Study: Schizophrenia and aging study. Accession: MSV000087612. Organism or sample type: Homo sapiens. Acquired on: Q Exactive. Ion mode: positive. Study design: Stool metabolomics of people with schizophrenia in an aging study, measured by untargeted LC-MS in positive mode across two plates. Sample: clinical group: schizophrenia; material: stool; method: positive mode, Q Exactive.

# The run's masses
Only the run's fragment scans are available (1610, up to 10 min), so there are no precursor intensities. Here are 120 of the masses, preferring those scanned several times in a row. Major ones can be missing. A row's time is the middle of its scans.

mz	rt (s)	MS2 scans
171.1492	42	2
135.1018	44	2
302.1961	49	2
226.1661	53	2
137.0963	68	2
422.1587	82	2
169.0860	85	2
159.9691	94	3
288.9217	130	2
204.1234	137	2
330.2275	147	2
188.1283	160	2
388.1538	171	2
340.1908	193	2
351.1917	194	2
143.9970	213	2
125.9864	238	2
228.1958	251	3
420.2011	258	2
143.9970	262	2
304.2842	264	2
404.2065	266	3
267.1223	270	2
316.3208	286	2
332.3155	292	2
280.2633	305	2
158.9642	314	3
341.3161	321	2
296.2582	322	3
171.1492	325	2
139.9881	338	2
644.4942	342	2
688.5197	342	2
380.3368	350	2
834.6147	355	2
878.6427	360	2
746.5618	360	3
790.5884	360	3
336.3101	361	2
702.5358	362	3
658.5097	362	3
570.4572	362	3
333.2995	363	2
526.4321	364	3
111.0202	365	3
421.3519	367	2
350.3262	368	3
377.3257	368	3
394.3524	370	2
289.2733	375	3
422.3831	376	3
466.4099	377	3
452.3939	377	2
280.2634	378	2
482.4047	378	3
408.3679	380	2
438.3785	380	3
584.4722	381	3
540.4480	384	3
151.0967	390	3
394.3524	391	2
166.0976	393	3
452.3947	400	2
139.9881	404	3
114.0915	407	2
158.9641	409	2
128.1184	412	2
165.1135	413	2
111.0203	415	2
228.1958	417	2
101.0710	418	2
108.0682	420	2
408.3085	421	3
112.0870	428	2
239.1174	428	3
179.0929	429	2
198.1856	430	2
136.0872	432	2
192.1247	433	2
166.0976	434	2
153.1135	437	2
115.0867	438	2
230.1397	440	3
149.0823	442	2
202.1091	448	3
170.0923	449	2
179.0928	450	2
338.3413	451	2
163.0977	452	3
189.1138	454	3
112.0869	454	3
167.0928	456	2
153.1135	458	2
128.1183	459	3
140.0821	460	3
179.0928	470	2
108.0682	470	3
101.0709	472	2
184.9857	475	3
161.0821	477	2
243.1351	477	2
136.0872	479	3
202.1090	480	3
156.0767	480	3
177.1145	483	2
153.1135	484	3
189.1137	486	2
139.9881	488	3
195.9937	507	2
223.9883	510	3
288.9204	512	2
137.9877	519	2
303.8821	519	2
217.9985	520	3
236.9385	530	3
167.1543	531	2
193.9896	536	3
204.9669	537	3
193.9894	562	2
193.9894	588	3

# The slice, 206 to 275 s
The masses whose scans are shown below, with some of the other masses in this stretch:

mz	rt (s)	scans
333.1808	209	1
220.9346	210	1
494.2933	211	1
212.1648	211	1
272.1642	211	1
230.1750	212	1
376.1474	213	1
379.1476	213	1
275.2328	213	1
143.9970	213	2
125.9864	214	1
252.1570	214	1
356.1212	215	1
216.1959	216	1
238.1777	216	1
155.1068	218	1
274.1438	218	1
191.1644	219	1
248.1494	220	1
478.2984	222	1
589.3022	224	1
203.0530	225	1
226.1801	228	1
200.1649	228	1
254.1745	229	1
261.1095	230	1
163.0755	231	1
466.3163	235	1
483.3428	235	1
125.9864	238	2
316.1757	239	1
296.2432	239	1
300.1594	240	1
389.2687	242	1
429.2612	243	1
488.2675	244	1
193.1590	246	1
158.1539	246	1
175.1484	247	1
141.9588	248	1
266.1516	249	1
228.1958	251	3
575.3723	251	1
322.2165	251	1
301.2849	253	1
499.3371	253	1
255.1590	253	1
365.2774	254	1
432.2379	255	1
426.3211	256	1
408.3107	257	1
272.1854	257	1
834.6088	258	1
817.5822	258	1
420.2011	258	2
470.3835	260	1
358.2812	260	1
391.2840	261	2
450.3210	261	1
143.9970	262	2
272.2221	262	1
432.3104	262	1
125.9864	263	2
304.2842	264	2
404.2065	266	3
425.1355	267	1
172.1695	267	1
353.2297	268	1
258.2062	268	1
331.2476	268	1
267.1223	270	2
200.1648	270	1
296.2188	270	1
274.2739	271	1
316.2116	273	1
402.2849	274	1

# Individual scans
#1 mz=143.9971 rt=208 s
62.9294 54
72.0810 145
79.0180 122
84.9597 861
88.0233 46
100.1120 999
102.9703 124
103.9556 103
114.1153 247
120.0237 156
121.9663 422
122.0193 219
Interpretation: Small ions: 79.0180 C5H3O+. Formula: undetermined. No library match.

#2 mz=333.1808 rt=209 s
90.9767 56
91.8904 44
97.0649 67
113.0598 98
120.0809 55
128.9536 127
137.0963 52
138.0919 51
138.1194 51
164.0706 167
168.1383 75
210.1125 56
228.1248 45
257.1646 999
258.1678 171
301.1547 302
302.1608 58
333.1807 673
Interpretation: Likely formula C18H24N2O4 ([M+H]+, ion C18H25N2O4+). This scan alone may not settle the call. Estimated probability 0.91.
Assigned peaks:
333.1807: C18H25N2O4+ precursor
301.1547: C17H21N2O3+ (loss of CH4O)
257.1646: C16H21N2O+ (loss of C2H4O3)
210.1125: C11H16NO3+
168.1383: C10H18NO+
164.0706: C9H10NO2+
138.0919: C8H12NO+
137.0963: C9H13O+
120.0809: C8H10N+
113.0598: C6H9O2+
97.0649: C6H9O+

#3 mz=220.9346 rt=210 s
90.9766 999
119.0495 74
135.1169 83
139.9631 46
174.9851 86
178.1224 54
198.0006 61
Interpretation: Reads as inorganic or metal-containing ion. This scan alone may not settle the call. Estimated probability 0.78.

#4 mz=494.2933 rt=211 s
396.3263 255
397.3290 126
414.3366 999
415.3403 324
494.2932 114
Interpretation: Tentative composition C27H44NO5S+. This scan alone may not settle the call. Estimated probability 0.75.
Assigned peaks:
494.2932: C27H44NO5S+ precursor
414.3366: C27H44NO2+ (loss of SO3)
396.3263: C27H42NO+ (loss of H2O4S)

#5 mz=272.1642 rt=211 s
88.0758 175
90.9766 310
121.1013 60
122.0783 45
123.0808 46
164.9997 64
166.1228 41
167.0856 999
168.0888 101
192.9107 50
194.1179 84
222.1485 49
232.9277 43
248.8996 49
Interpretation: Likely Diphenhydramine-N-oxide, C[N+](C)([O-])CCOC(c1ccccc1)c1ccccc1 (C17H21NO2, [M+H]+). Estimated probability 0.86.
Structure candidates for C17H21NO2 [M+H]+, most likely first:
Diphenhydramine-N-oxide, C[N+](C)([O-])CCOC(c1ccccc1)c1ccccc1 (86%)
none of these (14%)
Assigned peaks:
222.1485: C13H20NO2+ (loss of C4H2)
194.1179: C11H16NO2+ (piece *C(OCC[N+](C)(C)[O-])c1ccccc1)
167.0856: C13H11+ (piece *C(c1ccccc1)c1ccccc1)
166.1228: C10H16NO+
123.0808: C8H11O+
121.1013: C9H13+
88.0758: C4H10NO+ (piece *CC[N+](C)(C)[O-])

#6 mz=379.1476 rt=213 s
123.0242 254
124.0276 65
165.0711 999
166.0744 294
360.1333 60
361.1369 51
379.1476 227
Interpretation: Tentative formulas, best first: C19H24FN2O3S+ 0.16. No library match.

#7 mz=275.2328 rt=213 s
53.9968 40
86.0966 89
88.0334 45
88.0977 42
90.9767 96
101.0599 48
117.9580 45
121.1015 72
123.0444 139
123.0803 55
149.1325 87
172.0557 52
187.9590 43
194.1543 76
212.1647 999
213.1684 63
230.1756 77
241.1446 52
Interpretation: Likely formula C14H27NO3 ([M+NH4]+, ion C14H31N2O3+). Estimated probability 0.72.
Assigned peaks:
230.1756: C12H24NO3+ (loss of C2H7N)
212.1647: C12H22NO2+
194.1543: C12H20NO+
149.1325: C11H17+
123.0803: C8H11O+
123.0444: C7H7O2+
121.1015: C9H13+
101.0599: C5H9O2+
86.0966: C5H12N+
53.9968: C2NO+

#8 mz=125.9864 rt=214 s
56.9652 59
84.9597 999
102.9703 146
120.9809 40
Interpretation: Reads as calcium adduct ion (CaC3H4NO2+). Estimated probability 0.65.

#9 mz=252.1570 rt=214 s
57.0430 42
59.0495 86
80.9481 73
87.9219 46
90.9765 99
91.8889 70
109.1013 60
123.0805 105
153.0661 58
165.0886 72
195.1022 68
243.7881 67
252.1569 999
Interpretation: Ion formula C12H23NNaO3+; adduct and structure open. Another ion of the same compound would help confirm this.

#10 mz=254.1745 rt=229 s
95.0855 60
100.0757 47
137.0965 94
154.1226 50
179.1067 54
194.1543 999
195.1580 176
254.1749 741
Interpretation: Ion formula C14H24NO3+; adduct and structure open. Estimated probability 0.97.
Assigned peaks:
254.1749: C14H24NO3+ precursor
194.1543: C12H20NO+ (loss of C2H4O2)
179.1067: C11H15O2+ (loss of C3H9NO)
154.1226: C9H16NO+
137.0965: C9H13O+
100.0757: C5H10NO+
95.0855: C7H11+

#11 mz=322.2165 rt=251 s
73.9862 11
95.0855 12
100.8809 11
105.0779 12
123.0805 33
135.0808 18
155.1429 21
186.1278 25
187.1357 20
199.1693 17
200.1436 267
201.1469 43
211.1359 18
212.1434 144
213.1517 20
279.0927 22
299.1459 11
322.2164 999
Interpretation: Tentative composition C22H28NO+. Estimated probability 0.83.
Assigned peaks:
322.2164: C22H28NO+ precursor
212.1434: C15H18N+
200.1436: C14H18N+
186.1278: C13H16N+
155.1429: C10H19O+
135.0808: C9H11O+
123.0805: C8H11O+
95.0855: C7H11+

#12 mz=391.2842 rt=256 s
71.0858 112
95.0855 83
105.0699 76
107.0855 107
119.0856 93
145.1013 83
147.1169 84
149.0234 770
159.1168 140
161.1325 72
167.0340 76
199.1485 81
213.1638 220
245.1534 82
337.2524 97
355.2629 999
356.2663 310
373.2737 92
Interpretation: Ion formula C24H39O4+; adduct and structure open. Estimated probability 1.00. Class: Steroids and steroid derivatives.
Assigned peaks:
373.2737: C24H37O3+ (loss of H2O)
355.2629: C24H35O2+ (loss of 2 H2O)
337.2524: C24H33O+ (loss of 3 H2O)
245.1534: C16H21O2+
213.1638: C16H21+
199.1485: C15H19+
167.0340: C8H7O4+
161.1325: C12H17+
159.1168: C12H15+
149.0234: C8H5O3+
147.1169: C11H15+
145.1013: C11H13+
119.0856: C9H11+
107.0855: C8H11+
105.0699: C8H9+
95.0855: C7H11+
71.0858: C5H11+

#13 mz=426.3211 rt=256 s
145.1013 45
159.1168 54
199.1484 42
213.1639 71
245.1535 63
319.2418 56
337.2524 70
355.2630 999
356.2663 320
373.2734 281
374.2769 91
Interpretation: cholic acid, C24H40O5, [M+NH4]+, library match (level 2). SMILES C(CC(C)C1CCC2C3C(O)CC4CC(O)CCC4(C)C3CC(O)C12C)C(=O)O A positional isomer or stereoisomer could give the same spectrum.
Assigned peaks:
373.2734: C24H37O3+ (loss of 2 H2O + NH3)
355.2630: C24H35O2+
337.2524: C24H33O+
213.1639: C16H21+
199.1484: C15H19+
159.1168: C12H15+
145.1013: C11H13+

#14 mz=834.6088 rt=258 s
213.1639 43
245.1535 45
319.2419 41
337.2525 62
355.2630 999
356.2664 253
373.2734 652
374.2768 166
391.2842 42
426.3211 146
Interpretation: Comes out with scan 13, and the two masses fit one molecule, C24H40O5, as [M+NH4]+ there and [2M+NH4]+ here. The ion is then C48H84NO10+.
Assigned peaks:
426.3211: C24H44NO5+
391.2842: C24H39O4+
373.2734: C24H37O3+
355.2630: C24H35O2+
337.2525: C24H33O+
319.2419: C24H31+
245.1535: C16H21O2+
213.1639: C16H21+

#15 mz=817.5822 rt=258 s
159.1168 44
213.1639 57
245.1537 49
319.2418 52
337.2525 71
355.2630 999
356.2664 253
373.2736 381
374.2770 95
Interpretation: Comes out with scan 13, and the two masses fit one molecule, C24H40O5, as [M+NH4]+ there and [2M+H]+ here. The ion is then C48H81O10+.
Assigned peaks:
373.2736: C24H37O3+
355.2630: C24H35O2+
337.2525: C24H33O+
319.2418: C24H31+
245.1537: C16H21O2+
213.1639: C16H21+
159.1168: C12H15+

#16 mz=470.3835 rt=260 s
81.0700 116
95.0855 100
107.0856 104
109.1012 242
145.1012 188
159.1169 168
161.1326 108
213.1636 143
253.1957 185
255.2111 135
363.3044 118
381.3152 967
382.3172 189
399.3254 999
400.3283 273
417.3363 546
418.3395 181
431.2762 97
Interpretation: Likely formula C27H48O5 ([M+NH4]+, ion C27H52NO5+). Estimated probability 0.98.
Structure candidates for C27H48O5 [M+NH4]+, most likely first:
5beta-Bufol, CC(CCCC(C)(O)CO)C1CCC2C3C(O)CC4CC(O)CCC4(C)C3CC(O)C12C (14%)
5b-Cholestane-3a,7a,12a,24,25-pentol, CC(CCC(O)C(C)(C)O)C1CCC2C3C(O)CC4CC(O)CCC4(C)C3CC(O)C12C (8%)
5b-Cholestane-3a,7a,12a,23R,25-pentol, CC(CC(O)CC(C)(C)O)C1CCC2C3C(O)CC4CC(O)CCC4(C)C3CC(O)C12C (5%)
5beta-cholestane-3alpha,7alpha,12alpha,24,26-pentol, CC(CO)C(O)CCC(C)C1CCC2C3C(O)CC4CC(O)CCC4(C)C3CC(O)C12C (4%)
none of these (69%)
Assigned peaks:
417.3363: C27H45O3+ (loss of 2 H2O + NH3)
399.3254: C27H43O2+
381.3152: C27H41O+
255.2111: C19H27+
253.1957: C19H25+
213.1636: C16H21+
161.1326: C12H17+
159.1169: C12H15+
145.1012: C11H13+
109.1012: C8H13+
107.0856: C8H11+
95.0855: C7H11+
81.0700: C6H9+

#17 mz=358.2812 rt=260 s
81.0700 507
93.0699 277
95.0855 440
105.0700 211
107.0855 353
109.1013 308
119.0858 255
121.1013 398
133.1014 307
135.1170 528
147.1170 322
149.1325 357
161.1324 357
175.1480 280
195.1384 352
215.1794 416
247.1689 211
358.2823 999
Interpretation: Small ions: 161.1324 C12H17+, 149.1325 C11H17+, 147.1170 C11H15+, 135.1170 C10H15+, 133.1014 C10H13+, 121.1013 C9H13+, 119.0858 C9H11+, 109.1013 C8H13+, 107.0855 C8H11+, 105.0700 C8H9+, 95.0855 C7H11+, 93.0699 C7H9+, 81.0700 C6H9+. Formula: undetermined. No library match.

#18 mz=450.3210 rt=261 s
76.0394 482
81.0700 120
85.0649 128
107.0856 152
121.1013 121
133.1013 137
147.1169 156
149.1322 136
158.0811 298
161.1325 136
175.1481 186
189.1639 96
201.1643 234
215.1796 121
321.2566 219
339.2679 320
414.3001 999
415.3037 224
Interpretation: C26H43NO5, seen as [M+H]+. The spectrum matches Glycoursodeoxycholic acid, CC(CCC(=O)NCC(=O)O)C1CCC2C3C(O)CC4CC(O)CCC4(C)C3CCC12C (MSI level 2). Isomers are not excluded. Class: Lipids and lipid-like molecules > Steroids and steroid derivatives.
Assigned peaks:
414.3001: C26H40NO3+ (loss of 2 H2O)
339.2679: C24H35O+
215.1796: C16H23+
201.1643: C15H21+
189.1639: C14H21+
175.1481: C13H19+
161.1325: C12H17+
158.0811: C7H12NO3+ (piece *C(C)CCC(=O)NCC(=O)O)
149.1322: C11H17+
147.1169: C11H15+
133.1013: C10H13+
121.1013: C9H13+
107.0856: C8H11+
85.0649: C5H9O+
81.0700: C6H9+
76.0394: C2H6NO2+

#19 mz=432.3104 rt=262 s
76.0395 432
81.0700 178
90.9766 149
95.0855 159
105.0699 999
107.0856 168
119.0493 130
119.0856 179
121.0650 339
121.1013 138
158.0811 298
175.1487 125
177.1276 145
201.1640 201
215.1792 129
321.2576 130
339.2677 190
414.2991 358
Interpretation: Elutes with scan 18, and the two masses fit one molecule, C26H43NO5, as [M+H]+ there and [M+H-H2O]+ here. [M+H-H2O]+ of C26H43NO5; probably Glycoursodeoxycholic acid, CC(CCC(=O)NCC(=O)O)C1CCC2C3C(O)CC4CC(O)CCC4(C)C3CCC12C or a near isomer. Estimated probability 0.79. Class: Steroids and steroid derivatives.
Assigned peaks:
339.2677: C24H35O+ (loss of C2H7NO3)
321.2576: C24H33+
215.1792: C16H23+
201.1640: C15H21+
177.1276: C12H17O+
175.1487: C13H19+
158.0811: C7H12NO3+
121.1013: C9H13+
121.0650: C8H9O+
119.0856: C9H11+
119.0493: C8H7O+
107.0856: C8H11+
105.0699: C8H9+
95.0855: C7H11+
81.0700: C6H9+
76.0395: C2H6NO2+

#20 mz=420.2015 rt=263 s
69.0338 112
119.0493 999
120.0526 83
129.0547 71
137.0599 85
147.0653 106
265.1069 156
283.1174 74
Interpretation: Likely formula C22H26O7 ([M+NH4]+, ion C22H30NO7+). Estimated probability 0.98. Class: Benzene and substituted derivatives.
Assigned peaks:
283.1174: C14H19O6+
265.1069: C14H17O5+
147.0653: C6H11O4+
137.0599: C8H9O2+
129.0547: C6H9O3+
119.0493: C8H7O+
69.0338: C4H5O+

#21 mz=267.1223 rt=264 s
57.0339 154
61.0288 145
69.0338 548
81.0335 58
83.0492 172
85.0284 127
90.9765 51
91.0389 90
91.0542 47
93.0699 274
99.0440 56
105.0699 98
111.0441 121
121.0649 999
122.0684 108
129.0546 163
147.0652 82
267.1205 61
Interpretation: Ion formula C14H19O5+; adduct and structure open. Estimated probability 1.00.
Structure candidates for C14H20O6 [M+H-H2O]+, most likely first:
Cc1ccc(C2OC(CO)C(O)C(C(O)CO)O2)cc1 (6%)
Cc1ccc(C2OCC(O)C(C(O)C(O)CO)O2)cc1 (6%)
none of these (88%)
Assigned peaks:
267.1205: C14H19O5+ precursor
147.0652: C6H11O4+
129.0546: C6H9O3+
121.0649: C8H9O+
111.0441: C6H7O2+
105.0699: C8H9+
99.0440: C5H7O2+
93.0699: C7H9+
91.0542: C7H7+
91.0389: C3H7O3+
85.0284: C4H5O2+
83.0492: C5H7O+
81.0335: C5H5O+
69.0338: C4H5O+
61.0288: C2H5O2+
57.0339: C3H5O+

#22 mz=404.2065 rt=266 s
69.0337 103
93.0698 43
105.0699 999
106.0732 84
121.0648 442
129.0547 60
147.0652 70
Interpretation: Likely formula C22H26O6 ([M+NH4]+, ion C22H30NO6+). Estimated probability 0.98.
Structure candidates for C22H26O6 [M+NH4]+, most likely first:
Cc1ccc(C2OC3COC(c4ccc(C)cc4)OC3C(C(O)CO)O2)cc1 (47%)
Cc1ccc(C2OCC(C(O)C(O)C3COC(c4ccc(C)cc4)O3)O2)cc1 (9%)
Cc1ccccc1C1OC2COC(c3ccccc3C)OC2C(C(O)CO)O1 (4%)
Cc1ccc(C2OCC(C3OC(c4ccc(C)cc4)OC3C(O)CO)O2)cc1 (3%)
none of these (37%)
Assigned peaks:
147.0652: C6H11O4+
129.0547: C6H9O3+
121.0648: C8H9O+
105.0699: C8H9+
93.0698: C7H9+
69.0337: C4H5O+

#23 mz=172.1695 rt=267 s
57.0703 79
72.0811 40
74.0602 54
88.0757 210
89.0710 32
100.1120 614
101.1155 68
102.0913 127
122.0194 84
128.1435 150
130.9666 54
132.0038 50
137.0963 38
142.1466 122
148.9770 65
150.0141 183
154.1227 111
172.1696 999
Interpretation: Likely formula C10H21NO ([M+H]+, ion C10H22NO+). Estimated probability 0.95.
Structure candidates for C10H21NO [M+H]+, most likely first:
N,N-Dimethyloctanamide, CCCCCCCC(=O)N(C)C (8%)
N-pentylpentanamide, CCCCCNC(=O)CCCC (5%)
Decanamide, CCCCCCCCCC(N)=O (5%)
none of these (82%)
Assigned peaks:
172.1696: C10H22NO+ precursor
128.1435: C8H18N+ (loss of C2H4O)
102.0913: C5H12NO+ (loss of C5H10)
100.1120: C6H14N+ (loss of C4H8O)
88.0757: C4H10NO+ (loss of C6H12)
74.0602: C3H8NO+ (loss of C7H14)
72.0811: C4H10N+
57.0703: C4H9+

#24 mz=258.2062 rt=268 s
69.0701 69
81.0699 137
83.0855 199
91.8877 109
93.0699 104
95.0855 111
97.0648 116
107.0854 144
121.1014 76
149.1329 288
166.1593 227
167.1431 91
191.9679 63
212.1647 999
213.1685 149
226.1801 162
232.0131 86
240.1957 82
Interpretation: Likely formula C14H27NO3 ([M+H]+, ion C14H28NO3+). Estimated probability 0.84.
Structure candidates for C14H27NO3 [M+H]+, most likely first:
12-(dimethylamino)-12-oxododecanoic acid, CN(C)C(=O)CCCCCCCCCCC(=O)O (8%)
CCOC(=O)CCCCCCCCCCC(N)=O (in silico) (4%)
12-(ethylamino)-12-oxododecanoic acid, CCNC(=O)CCCCCCCCCCC(=O)O (3%)
none of these (85%)
Assigned peaks:
240.1957: C14H26NO2+ (loss of H2O)
226.1801: C13H24NO2+ (loss of CH4O)
212.1647: C12H22NO2+ (loss of C2H6O)
167.1431: C11H19O+ (loss of C3H9NO2)
166.1593: C11H20N+ (loss of C3H8O3)
149.1329: C11H17+
121.1014: C9H13+
107.0854: C8H11+
97.0648: C6H9O+
95.0855: C7H11+
93.0699: C7H9+
83.0855: C6H11+
81.0699: C6H9+
69.0701: C5H9+

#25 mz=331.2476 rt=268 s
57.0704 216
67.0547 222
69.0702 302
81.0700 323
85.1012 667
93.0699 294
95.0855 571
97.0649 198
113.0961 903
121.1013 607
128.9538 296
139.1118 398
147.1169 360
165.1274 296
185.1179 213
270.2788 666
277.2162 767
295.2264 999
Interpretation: Likely formula C18H34O5 ([M+H]+, ion C18H35O5+). Estimated probability 0.96.
Assigned peaks:
295.2264: C18H31O3+ (loss of 2 H2O)
277.2162: C18H29O2+ (loss of 3 H2O)
185.1179: C10H17O3+
165.1274: C11H17O+
147.1169: C11H15+
139.1118: C9H15O+
121.1013: C9H13+
113.0961: C7H13O+
97.0649: C6H9O+
95.0855: C7H11+
93.0699: C7H9+
85.1012: C6H13+
81.0700: C6H9+
69.0702: C5H9+
67.0547: C5H7+
57.0704: C4H9+

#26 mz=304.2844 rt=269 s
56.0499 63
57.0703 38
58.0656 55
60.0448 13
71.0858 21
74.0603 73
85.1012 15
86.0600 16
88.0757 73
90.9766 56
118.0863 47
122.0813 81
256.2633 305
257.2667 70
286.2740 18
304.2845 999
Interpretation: Ion formula C17H38NO3+; adduct and structure open. Estimated probability 0.98. Class: Organonitrogen compounds.
Assigned peaks:
304.2845: C17H38NO3+ precursor
286.2740: C17H36NO2+ (loss of H2O)
256.2633: C16H34NO+ (loss of CH4O2)
122.0813: C4H12NO3+
118.0863: C5H12NO2+
88.0757: C4H10NO+
86.0600: C4H8NO+
85.1012: C6H13+
74.0603: C3H8NO+
71.0858: C5H11+
60.0448: C2H6NO+
58.0656: C3H8N+
57.0703: C4H9+
56.0499: C3H6N+

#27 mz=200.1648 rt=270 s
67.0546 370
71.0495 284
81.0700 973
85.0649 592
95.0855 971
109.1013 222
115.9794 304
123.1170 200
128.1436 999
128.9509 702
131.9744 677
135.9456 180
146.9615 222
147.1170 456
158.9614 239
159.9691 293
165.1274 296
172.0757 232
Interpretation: Ion formula C11H22NO2+; adduct and structure open. Estimated probability 0.96.
Assigned peaks:
165.1274: C11H17O+ (loss of H2O + NH3)
147.1170: C11H15+ (loss of 2 H2O + NH3)
123.1170: C9H15+ (loss of C2H7NO2)
109.1013: C8H13+ (loss of C3H9NO2)
95.0855: C7H11+
85.0649: C5H9O+
81.0700: C6H9+
71.0495: C4H7O+
67.0546: C5H7+

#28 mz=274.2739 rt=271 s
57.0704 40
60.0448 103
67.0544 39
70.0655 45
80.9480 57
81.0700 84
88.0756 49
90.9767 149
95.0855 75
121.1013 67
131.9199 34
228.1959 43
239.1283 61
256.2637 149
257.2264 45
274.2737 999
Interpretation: Ion formula C16H36NO2+; adduct and structure open. Estimated probability 0.95.
Assigned peaks:
274.2737: C16H36NO2+ precursor
256.2637: C16H34NO+ (loss of H2O)
121.1013: C9H13+
95.0855: C7H11+
88.0756: C4H10NO+
81.0700: C6H9+
70.0655: C4H8N+
67.0544: C5H7+
60.0448: C2H6NO+
57.0704: C4H9+

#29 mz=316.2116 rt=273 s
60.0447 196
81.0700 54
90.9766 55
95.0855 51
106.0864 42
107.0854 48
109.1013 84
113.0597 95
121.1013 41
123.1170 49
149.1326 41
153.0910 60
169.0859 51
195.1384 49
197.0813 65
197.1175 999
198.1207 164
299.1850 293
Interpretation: Ion formula C16H30NO5+; adduct and structure open. Estimated probability 0.99.
Assigned peaks:
299.1850: C16H27O5+ (loss of NH3)
197.1175: C11H17O3+
195.1384: C12H19O2+
169.0859: C9H13O3+
153.0910: C9H13O2+
149.1326: C11H17+
123.1170: C9H15+
121.1013: C9H13+
113.0597: C6H9O2+
109.1013: C8H13+
107.0854: C8H11+
95.0855: C7H11+
81.0700: C6H9+

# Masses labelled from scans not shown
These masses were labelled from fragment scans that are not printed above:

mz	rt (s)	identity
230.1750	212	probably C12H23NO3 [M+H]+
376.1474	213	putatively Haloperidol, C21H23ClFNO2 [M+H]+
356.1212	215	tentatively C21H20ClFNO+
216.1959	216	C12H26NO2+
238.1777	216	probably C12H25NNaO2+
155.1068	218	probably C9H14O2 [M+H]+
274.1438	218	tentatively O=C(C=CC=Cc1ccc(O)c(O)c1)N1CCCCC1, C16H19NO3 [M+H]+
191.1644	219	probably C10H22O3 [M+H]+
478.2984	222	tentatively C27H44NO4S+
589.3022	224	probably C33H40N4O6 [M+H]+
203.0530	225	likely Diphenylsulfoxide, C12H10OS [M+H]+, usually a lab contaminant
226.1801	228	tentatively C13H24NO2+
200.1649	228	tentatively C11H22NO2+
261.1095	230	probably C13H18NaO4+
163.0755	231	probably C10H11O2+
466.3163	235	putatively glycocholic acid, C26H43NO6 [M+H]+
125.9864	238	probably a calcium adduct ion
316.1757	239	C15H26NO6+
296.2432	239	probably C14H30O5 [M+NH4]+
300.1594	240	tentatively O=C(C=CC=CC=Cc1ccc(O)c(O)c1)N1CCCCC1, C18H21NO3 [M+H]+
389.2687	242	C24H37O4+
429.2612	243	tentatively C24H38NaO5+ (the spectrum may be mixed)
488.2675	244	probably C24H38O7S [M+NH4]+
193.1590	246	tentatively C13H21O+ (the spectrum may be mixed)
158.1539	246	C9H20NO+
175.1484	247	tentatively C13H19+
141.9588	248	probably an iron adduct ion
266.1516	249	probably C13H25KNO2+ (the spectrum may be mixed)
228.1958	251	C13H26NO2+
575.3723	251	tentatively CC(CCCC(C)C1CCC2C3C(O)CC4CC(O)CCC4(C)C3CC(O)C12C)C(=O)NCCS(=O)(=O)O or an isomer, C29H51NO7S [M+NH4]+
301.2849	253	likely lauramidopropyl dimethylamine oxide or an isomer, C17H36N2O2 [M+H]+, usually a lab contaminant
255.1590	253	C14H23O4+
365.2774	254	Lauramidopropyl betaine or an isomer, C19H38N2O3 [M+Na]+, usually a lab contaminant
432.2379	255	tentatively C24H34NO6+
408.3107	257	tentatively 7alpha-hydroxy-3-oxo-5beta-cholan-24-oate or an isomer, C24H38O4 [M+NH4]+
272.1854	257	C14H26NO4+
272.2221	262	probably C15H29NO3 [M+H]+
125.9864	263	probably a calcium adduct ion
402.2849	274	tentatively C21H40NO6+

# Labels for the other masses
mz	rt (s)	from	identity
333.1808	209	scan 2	probably C18H24N2O4 [M+H]+
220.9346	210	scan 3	probably an inorganic or metal-containing ion
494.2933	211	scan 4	tentatively C27H44NO5S+
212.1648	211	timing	probably [M+H-H2O]+ of the molecule that gives 230.1750 (C12H23NO3)
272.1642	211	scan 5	likely Diphenhydramine-N-oxide, C17H21NO2 [M+H]+
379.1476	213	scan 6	not assigned
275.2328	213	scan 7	probably C14H27NO3 [M+NH4]+
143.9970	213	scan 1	not assigned
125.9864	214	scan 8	probably a calcium adduct ion
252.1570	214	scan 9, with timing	probably [M+Na]+ of the molecule that gives 230.1750 (C12H23NO3)
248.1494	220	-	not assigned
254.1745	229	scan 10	C14H24NO3+
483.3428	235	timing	probably [M+NH4]+ of the molecule that gives 466.3163 (putatively glycocholic acid)
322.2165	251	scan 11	tentatively C22H28NO+
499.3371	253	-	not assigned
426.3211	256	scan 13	putatively cholic acid, C24H40O5 [M+NH4]+
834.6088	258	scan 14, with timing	probably [2M+NH4]+ of the molecule that gives 426.3211 (putatively cholic acid)
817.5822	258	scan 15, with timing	probably [2M+H]+ of the molecule that gives 426.3211 (putatively cholic acid)
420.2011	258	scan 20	probably C22H26O7 [M+NH4]+
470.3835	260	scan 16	probably C27H48O5 [M+NH4]+
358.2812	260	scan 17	not assigned
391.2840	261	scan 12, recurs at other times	C24H39O4+ (perhaps background, or a peak's tail)
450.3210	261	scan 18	putatively Glycoursodeoxycholic acid, C26H43NO5 [M+H]+
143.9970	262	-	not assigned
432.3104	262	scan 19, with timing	probably [M+H-H2O]+ of the molecule that gives 450.3210 (putatively Glycoursodeoxycholic acid)
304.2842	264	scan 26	C17H38NO3+
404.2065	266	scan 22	probably C22H26O6 [M+NH4]+
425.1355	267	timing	probably [M+K]+ of the molecule that gives 404.2065 (C22H26O6)
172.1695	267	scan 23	probably C10H21NO [M+H]+
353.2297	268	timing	probably [M+Na]+ of the molecule that gives 331.2476 (C18H34O5)
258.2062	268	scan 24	probably C14H27NO3 [M+H]+
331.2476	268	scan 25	probably C18H34O5 [M+H]+
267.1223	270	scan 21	C14H19O5+
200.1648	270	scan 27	C11H22NO2+
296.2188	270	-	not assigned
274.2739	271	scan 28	C16H36NO2+
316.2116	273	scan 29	C16H30NO5+

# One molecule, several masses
- At 212 s, 3 masses probably come from one molecule, C12H23NO3: 230.1750 [M+H]+, 252.1570 [M+Na]+ and 212.1648 [M+H-H2O]+.
- At 235 s, 2 masses probably come from one molecule, putatively glycocholic acid (C26H43NO6): 466.3163 [M+H]+ and 483.3428 [M+NH4]+.
- At 256 s, 3 masses probably come from one molecule, putatively cholic acid (C24H40O5): 426.3211 [M+NH4]+, 817.5822 [2M+H]+ and 834.6088 [2M+NH4]+.
- At 261 s, 2 masses probably come from one molecule, putatively Glycoursodeoxycholic acid (C26H43NO5): 450.3210 [M+H]+ and 432.3104 [M+H-H2O]+.
- At 266 s, 2 masses probably come from one molecule, C22H26O6: 404.2065 [M+NH4]+ and 425.1355 [M+K]+.
- At 268 s, 2 masses probably come from one molecule, C18H34O5: 331.2476 [M+H]+ and 353.2297 [M+Na]+.